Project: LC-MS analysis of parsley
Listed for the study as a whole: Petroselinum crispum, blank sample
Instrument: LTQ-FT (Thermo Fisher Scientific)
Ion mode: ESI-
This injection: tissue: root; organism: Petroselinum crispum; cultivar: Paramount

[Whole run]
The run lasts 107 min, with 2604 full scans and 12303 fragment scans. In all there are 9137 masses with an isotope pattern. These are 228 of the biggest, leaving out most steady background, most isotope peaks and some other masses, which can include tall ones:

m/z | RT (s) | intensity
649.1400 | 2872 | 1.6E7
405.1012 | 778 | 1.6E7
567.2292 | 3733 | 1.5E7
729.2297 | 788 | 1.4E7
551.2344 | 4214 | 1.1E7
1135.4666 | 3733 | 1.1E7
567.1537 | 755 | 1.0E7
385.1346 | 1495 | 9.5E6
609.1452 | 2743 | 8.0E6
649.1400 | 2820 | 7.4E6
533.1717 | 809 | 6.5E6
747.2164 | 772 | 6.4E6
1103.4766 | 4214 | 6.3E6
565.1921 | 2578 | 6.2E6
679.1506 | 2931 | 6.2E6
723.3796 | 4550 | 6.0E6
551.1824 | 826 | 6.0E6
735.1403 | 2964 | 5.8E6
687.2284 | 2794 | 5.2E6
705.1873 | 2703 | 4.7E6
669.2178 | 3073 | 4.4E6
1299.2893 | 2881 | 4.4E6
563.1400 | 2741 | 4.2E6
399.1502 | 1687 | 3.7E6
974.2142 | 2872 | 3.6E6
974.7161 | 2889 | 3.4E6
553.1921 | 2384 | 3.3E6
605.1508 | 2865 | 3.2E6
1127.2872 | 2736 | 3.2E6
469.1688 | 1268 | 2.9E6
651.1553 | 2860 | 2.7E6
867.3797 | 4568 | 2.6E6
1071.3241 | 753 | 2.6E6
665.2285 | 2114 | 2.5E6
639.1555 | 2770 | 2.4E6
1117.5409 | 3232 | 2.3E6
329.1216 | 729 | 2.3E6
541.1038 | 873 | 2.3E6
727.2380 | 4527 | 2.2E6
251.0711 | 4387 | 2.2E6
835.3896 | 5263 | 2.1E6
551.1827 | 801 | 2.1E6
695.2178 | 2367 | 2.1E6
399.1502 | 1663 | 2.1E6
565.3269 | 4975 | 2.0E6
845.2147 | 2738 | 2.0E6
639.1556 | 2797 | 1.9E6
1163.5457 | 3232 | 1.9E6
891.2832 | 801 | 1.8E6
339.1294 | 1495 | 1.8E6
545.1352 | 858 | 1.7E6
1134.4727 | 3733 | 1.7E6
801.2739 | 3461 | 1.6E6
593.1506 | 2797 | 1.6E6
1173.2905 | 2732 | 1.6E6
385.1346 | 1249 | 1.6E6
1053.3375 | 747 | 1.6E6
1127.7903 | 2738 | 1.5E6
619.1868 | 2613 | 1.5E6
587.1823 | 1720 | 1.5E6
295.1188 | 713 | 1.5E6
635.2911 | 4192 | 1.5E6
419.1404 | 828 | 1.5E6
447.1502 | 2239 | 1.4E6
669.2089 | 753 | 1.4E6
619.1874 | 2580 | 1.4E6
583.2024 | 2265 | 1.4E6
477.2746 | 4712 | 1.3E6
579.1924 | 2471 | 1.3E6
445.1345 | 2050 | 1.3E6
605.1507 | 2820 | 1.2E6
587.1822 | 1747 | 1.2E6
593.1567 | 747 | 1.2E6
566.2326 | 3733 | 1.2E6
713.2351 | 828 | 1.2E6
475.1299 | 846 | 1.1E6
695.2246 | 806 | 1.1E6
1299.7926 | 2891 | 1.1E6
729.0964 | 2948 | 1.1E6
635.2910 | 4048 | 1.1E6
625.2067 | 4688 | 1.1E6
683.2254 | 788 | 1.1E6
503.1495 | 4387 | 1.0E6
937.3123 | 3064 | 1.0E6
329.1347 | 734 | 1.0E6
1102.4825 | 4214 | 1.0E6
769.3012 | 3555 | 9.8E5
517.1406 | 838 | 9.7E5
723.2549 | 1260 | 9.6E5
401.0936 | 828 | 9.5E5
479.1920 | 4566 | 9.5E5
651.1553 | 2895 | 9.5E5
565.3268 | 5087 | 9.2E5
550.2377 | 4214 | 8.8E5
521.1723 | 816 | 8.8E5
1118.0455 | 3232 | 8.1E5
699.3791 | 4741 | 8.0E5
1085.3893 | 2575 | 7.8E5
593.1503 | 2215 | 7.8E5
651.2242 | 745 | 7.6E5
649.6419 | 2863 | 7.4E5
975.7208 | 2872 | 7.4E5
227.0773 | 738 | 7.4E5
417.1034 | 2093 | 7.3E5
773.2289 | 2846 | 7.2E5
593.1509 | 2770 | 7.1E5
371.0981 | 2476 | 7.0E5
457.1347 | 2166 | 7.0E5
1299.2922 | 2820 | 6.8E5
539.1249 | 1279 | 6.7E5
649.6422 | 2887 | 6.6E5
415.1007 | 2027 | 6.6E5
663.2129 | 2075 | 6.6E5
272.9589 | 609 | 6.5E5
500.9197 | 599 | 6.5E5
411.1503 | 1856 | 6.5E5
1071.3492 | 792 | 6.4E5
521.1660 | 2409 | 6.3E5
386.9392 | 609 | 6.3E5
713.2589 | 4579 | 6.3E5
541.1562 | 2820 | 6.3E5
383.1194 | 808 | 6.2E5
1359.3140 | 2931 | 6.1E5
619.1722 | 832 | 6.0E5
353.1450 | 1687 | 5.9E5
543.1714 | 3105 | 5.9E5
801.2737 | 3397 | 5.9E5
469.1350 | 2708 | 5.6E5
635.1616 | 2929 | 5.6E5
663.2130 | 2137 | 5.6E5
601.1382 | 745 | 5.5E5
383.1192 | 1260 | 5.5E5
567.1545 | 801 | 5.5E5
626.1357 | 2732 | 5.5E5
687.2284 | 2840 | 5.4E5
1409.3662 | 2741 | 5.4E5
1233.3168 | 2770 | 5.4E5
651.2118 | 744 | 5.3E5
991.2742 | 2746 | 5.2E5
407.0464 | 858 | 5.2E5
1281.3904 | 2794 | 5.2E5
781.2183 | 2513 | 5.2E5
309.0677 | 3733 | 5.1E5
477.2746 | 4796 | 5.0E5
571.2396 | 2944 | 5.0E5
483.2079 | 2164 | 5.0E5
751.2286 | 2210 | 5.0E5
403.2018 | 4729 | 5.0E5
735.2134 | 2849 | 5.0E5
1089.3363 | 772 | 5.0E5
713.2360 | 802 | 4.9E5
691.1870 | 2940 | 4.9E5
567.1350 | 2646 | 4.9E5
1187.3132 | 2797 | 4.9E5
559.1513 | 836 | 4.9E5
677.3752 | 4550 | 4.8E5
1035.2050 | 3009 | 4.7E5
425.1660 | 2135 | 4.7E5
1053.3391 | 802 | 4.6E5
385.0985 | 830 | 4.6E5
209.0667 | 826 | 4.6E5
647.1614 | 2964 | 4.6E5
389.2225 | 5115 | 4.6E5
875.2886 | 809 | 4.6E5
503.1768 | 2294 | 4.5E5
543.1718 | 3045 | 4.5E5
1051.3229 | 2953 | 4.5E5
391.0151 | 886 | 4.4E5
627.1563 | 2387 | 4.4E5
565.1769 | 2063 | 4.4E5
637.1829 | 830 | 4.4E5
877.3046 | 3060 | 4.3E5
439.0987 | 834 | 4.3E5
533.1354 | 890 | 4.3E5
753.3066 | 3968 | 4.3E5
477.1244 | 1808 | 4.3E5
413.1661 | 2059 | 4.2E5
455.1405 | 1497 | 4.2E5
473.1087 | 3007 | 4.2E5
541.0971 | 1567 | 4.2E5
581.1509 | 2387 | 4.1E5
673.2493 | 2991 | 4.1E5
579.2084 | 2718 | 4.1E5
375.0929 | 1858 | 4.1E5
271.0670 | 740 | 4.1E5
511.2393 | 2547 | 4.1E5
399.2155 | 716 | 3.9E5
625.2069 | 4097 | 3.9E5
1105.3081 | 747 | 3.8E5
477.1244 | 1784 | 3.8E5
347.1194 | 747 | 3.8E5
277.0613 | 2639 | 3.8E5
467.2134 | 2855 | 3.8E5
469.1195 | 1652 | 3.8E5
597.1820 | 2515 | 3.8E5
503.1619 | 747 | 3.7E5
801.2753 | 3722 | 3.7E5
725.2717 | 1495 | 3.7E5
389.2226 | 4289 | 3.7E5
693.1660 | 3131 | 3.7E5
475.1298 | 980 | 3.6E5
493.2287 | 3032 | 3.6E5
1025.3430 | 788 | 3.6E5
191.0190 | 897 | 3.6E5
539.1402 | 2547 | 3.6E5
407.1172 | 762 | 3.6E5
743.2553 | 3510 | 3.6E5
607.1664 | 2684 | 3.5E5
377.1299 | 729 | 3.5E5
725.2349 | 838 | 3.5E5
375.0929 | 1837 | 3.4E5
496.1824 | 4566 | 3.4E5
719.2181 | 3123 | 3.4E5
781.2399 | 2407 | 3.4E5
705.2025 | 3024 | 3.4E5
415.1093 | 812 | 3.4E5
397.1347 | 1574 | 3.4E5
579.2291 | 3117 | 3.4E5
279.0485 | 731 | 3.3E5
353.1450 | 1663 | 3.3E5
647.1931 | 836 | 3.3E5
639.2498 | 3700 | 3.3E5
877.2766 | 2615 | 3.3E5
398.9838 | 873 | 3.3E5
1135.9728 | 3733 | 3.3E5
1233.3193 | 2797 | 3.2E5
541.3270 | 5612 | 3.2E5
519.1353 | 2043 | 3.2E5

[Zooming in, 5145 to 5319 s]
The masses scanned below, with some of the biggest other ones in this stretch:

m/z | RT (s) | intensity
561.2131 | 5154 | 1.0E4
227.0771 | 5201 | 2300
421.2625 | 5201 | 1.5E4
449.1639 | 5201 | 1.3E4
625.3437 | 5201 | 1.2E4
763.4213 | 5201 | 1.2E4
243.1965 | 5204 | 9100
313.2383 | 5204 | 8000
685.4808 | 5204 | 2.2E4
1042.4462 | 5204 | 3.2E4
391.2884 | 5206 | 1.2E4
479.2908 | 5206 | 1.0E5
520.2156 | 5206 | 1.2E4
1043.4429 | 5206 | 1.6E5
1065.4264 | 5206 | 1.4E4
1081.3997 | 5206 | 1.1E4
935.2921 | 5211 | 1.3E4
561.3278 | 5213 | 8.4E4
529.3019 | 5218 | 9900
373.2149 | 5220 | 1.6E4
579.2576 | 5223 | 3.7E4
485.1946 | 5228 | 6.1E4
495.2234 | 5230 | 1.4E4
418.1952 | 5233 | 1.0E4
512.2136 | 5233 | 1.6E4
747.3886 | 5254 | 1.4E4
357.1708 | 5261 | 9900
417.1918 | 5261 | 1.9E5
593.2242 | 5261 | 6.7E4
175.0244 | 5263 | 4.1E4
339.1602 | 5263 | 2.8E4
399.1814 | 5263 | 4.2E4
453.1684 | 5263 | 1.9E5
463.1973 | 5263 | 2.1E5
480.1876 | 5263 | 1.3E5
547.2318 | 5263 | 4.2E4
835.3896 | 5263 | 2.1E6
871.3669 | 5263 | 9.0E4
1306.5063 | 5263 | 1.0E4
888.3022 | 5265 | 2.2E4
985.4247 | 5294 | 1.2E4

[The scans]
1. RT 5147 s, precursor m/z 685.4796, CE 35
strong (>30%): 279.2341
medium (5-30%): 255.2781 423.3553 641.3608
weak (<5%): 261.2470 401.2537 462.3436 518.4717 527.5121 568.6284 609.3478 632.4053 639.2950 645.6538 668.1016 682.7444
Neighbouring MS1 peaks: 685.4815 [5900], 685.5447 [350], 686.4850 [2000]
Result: Likely formula C38H71O8P ([M-H]-, ion C38H70O8P-). Estimated probability 0.74.
Assigned peaks:
- m/z 279.2341 C18H31O2-

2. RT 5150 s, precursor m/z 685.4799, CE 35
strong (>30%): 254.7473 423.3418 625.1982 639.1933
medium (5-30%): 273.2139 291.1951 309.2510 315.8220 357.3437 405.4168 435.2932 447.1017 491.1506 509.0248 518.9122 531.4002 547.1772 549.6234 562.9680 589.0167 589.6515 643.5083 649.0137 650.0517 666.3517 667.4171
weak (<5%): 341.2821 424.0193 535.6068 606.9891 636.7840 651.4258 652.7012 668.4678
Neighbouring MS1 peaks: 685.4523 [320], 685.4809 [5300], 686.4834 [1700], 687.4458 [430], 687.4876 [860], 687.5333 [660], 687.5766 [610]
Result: Tentative composition C38H70O8P-. This scan alone may not settle the call. Much of the strong signal is not assigned to this ion.

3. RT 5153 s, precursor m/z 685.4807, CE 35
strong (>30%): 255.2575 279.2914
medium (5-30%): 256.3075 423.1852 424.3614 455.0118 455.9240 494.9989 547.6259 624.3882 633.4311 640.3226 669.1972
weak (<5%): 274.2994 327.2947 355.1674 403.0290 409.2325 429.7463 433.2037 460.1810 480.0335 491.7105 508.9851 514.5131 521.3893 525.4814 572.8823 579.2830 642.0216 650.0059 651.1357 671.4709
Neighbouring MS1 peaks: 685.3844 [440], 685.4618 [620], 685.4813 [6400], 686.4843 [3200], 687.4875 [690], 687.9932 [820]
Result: Tentative composition C38H70O8P-. This scan alone may not settle the call. Much of the strong signal is not assigned to this ion.

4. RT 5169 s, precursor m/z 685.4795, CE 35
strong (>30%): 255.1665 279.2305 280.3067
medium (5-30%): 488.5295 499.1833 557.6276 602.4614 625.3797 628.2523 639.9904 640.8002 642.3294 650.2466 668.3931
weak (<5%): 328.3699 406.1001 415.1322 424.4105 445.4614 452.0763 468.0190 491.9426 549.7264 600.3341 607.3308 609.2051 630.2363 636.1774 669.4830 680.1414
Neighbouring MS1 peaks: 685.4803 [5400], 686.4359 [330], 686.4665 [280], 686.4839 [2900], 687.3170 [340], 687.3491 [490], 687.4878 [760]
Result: Tentative composition C38H70O8P-. Much of the strong signal is not assigned to this ion.

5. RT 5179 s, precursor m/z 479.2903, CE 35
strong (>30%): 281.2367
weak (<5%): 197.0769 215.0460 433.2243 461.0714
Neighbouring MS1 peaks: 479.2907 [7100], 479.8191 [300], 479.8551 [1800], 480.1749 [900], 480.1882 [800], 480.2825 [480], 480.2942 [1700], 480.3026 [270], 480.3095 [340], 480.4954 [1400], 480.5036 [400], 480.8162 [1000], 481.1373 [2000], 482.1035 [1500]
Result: Ranked ion formulas (unconfirmed): C29H39N2O4-, score 0.13. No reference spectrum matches.

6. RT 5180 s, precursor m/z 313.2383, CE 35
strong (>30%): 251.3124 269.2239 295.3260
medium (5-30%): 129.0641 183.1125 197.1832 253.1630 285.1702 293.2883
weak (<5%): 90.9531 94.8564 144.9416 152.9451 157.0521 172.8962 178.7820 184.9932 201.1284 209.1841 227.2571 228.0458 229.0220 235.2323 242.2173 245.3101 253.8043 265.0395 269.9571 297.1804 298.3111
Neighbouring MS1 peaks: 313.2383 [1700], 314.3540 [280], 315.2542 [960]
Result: Tentative composition C18H33O4-. Much of the strong signal is not assigned to this ion.

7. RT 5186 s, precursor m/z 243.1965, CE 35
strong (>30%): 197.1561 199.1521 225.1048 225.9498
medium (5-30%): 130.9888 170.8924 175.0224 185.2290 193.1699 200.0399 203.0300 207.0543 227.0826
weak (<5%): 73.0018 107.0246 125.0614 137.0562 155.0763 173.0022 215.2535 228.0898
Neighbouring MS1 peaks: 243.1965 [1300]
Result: Tentative composition C14H27O3-. Much of the strong signal is not assigned to this ion.

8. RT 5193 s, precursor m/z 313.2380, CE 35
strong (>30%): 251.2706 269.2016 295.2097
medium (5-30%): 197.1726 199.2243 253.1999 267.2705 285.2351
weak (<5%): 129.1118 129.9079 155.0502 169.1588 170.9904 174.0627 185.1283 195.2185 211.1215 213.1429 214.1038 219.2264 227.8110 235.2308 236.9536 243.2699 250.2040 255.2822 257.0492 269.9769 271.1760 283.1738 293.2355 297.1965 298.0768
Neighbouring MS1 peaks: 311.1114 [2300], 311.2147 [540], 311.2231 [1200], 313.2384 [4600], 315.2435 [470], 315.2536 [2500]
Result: Tentative composition C18H33O4-. Much of the strong signal is not assigned to this ion.

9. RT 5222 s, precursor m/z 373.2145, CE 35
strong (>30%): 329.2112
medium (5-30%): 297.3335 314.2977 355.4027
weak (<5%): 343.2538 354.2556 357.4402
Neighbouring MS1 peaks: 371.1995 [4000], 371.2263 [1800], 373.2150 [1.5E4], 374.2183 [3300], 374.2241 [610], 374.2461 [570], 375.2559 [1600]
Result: Ranked ion formulas (unconfirmed): C21H29N2O4-, score 0.09. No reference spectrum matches.

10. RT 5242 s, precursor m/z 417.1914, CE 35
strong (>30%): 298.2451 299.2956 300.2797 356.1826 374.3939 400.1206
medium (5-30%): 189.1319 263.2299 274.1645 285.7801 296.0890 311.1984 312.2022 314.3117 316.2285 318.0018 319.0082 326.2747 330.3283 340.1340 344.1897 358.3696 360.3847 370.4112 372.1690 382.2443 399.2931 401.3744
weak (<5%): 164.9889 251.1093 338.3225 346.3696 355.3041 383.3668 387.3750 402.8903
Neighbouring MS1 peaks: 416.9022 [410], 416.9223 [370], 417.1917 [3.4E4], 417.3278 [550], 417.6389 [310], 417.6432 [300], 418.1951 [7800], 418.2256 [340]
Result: Tentative composition C23H29O7-. Much of the strong signal is not assigned to this ion.

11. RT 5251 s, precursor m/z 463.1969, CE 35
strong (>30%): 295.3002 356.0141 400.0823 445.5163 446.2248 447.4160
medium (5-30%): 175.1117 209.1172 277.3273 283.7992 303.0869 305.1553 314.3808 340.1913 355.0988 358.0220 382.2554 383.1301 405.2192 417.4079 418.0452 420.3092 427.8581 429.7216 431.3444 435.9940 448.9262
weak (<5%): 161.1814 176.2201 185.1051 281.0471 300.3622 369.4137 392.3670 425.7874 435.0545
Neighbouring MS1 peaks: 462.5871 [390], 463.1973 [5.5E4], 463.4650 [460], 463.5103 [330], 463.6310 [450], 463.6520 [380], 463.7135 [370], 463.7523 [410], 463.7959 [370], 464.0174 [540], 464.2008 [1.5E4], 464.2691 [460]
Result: Elutes with scan 10, and the two masses fit one molecule, C23H30O7, as [M-H]- there and [M+HCOO]- here. So this ion is probably C24H31O9-.

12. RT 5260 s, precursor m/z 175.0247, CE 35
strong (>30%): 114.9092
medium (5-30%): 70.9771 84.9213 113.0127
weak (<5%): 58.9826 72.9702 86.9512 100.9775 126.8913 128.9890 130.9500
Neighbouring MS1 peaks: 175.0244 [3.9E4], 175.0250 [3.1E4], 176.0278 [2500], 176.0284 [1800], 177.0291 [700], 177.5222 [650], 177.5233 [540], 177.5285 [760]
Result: Tentative composition C6H7O6-. This scan alone may not settle the call. Much of the strong signal is not assigned to this ion.

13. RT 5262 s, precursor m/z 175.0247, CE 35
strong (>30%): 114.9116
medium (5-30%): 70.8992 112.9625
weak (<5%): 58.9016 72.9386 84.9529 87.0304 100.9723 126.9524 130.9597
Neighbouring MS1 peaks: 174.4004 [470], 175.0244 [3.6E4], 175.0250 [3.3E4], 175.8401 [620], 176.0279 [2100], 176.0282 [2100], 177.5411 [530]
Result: Tentative composition C6H7O6-. Much of the strong signal is not assigned to this ion. The spectrum may be mixed.

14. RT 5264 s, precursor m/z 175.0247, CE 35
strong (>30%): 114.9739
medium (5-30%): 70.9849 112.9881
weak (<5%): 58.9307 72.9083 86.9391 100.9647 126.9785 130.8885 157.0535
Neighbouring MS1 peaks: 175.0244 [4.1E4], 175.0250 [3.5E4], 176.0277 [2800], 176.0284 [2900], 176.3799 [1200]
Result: Tentative composition C6H7O6-. This scan alone may not settle the call. Much of the strong signal is not assigned to this ion.

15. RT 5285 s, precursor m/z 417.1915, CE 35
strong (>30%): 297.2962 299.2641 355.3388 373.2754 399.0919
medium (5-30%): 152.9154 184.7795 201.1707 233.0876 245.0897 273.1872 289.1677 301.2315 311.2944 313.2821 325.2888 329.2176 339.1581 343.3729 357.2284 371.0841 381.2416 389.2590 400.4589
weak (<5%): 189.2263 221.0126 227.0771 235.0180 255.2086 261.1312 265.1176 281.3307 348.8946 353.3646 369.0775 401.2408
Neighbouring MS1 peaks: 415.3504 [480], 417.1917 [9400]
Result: Tentative composition C23H29O7-. Much of the strong signal is not assigned to this ion.

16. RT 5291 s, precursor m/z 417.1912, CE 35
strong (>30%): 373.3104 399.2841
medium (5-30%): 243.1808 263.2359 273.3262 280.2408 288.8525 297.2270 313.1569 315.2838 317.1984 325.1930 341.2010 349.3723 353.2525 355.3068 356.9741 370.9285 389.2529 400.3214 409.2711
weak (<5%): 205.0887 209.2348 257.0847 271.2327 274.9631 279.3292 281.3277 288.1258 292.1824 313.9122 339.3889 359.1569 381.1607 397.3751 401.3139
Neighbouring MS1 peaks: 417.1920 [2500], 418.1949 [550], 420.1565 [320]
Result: Tentative composition C23H29O7-. Much of the strong signal is not assigned to this ion.

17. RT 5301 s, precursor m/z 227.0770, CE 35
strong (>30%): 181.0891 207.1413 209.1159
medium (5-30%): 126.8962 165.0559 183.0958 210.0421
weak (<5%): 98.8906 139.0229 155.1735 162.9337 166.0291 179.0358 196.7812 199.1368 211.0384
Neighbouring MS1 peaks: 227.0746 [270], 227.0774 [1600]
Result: Tentative composition C7H15O8-. This ion alone may not settle the call. Much of the strong signal is not assigned to this ion.

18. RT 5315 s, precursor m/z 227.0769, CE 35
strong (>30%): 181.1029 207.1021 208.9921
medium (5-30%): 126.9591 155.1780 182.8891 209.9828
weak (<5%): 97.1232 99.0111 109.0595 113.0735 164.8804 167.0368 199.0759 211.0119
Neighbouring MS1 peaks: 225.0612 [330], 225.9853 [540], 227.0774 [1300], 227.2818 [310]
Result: Tentative composition C7H15O8-. This ion alone may not settle the call. Much of the strong signal is not assigned to this ion.

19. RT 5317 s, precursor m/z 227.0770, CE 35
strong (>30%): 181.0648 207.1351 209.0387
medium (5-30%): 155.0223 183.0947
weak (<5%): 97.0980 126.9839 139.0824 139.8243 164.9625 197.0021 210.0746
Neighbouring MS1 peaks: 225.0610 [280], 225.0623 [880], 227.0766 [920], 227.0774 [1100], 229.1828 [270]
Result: Tentative composition C7H15O8-. This ion alone may not settle the call. Much of the strong signal is not assigned to this ion.

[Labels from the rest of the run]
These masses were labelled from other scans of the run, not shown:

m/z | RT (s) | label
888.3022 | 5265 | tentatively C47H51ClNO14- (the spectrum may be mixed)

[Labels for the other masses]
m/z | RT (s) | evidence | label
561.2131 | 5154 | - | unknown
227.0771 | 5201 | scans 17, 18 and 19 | tentatively C7H15O8- (the spectrum may be mixed)
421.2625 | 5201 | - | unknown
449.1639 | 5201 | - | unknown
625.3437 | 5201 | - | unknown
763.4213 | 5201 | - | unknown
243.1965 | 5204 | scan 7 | tentatively C14H27O3- (the spectrum may be mixed)
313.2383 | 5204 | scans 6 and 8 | tentatively C18H33O4- (the spectrum may be mixed)
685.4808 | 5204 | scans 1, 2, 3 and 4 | probably C38H71O8P [M-H]-
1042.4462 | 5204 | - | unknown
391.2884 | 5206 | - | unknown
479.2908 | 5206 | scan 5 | unknown
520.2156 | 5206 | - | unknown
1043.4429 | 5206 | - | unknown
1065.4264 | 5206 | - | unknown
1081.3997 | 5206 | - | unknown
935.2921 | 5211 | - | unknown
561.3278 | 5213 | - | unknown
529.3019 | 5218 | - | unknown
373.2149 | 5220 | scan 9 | unknown
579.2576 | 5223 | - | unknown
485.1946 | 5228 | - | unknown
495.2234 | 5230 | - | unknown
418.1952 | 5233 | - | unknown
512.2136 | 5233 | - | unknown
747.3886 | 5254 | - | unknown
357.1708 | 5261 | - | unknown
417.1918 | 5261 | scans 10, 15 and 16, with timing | probably [M-H]- of the molecule that gives 463.1973 (tentatively C23H30O7)
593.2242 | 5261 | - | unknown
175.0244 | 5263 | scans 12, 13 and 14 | tentatively C6H7O6- (the spectrum may be mixed)
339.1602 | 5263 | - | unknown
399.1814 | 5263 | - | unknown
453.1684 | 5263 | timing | probably [M+Cl]- of the molecule that gives 463.1973 (tentatively C23H30O7)
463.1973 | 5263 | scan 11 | tentatively C24H31O9- (the spectrum may be mixed), which with 417.1918, 453.1684 and 480.1876 fits [M+HCOO]- of C23H30O7
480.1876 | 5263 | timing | probably [M+NO3]- of the molecule that gives 463.1973 (tentatively C23H30O7)
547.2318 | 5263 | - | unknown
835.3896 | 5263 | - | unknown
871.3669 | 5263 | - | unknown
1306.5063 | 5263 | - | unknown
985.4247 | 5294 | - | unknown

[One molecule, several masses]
- At 5263 s, 4 masses probably come from one molecule, C23H30O7: 463.1973 [M+HCOO]-, 417.1918 [M-H]-, 453.1684 [M+Cl]- and 480.1876 [M+NO3]-.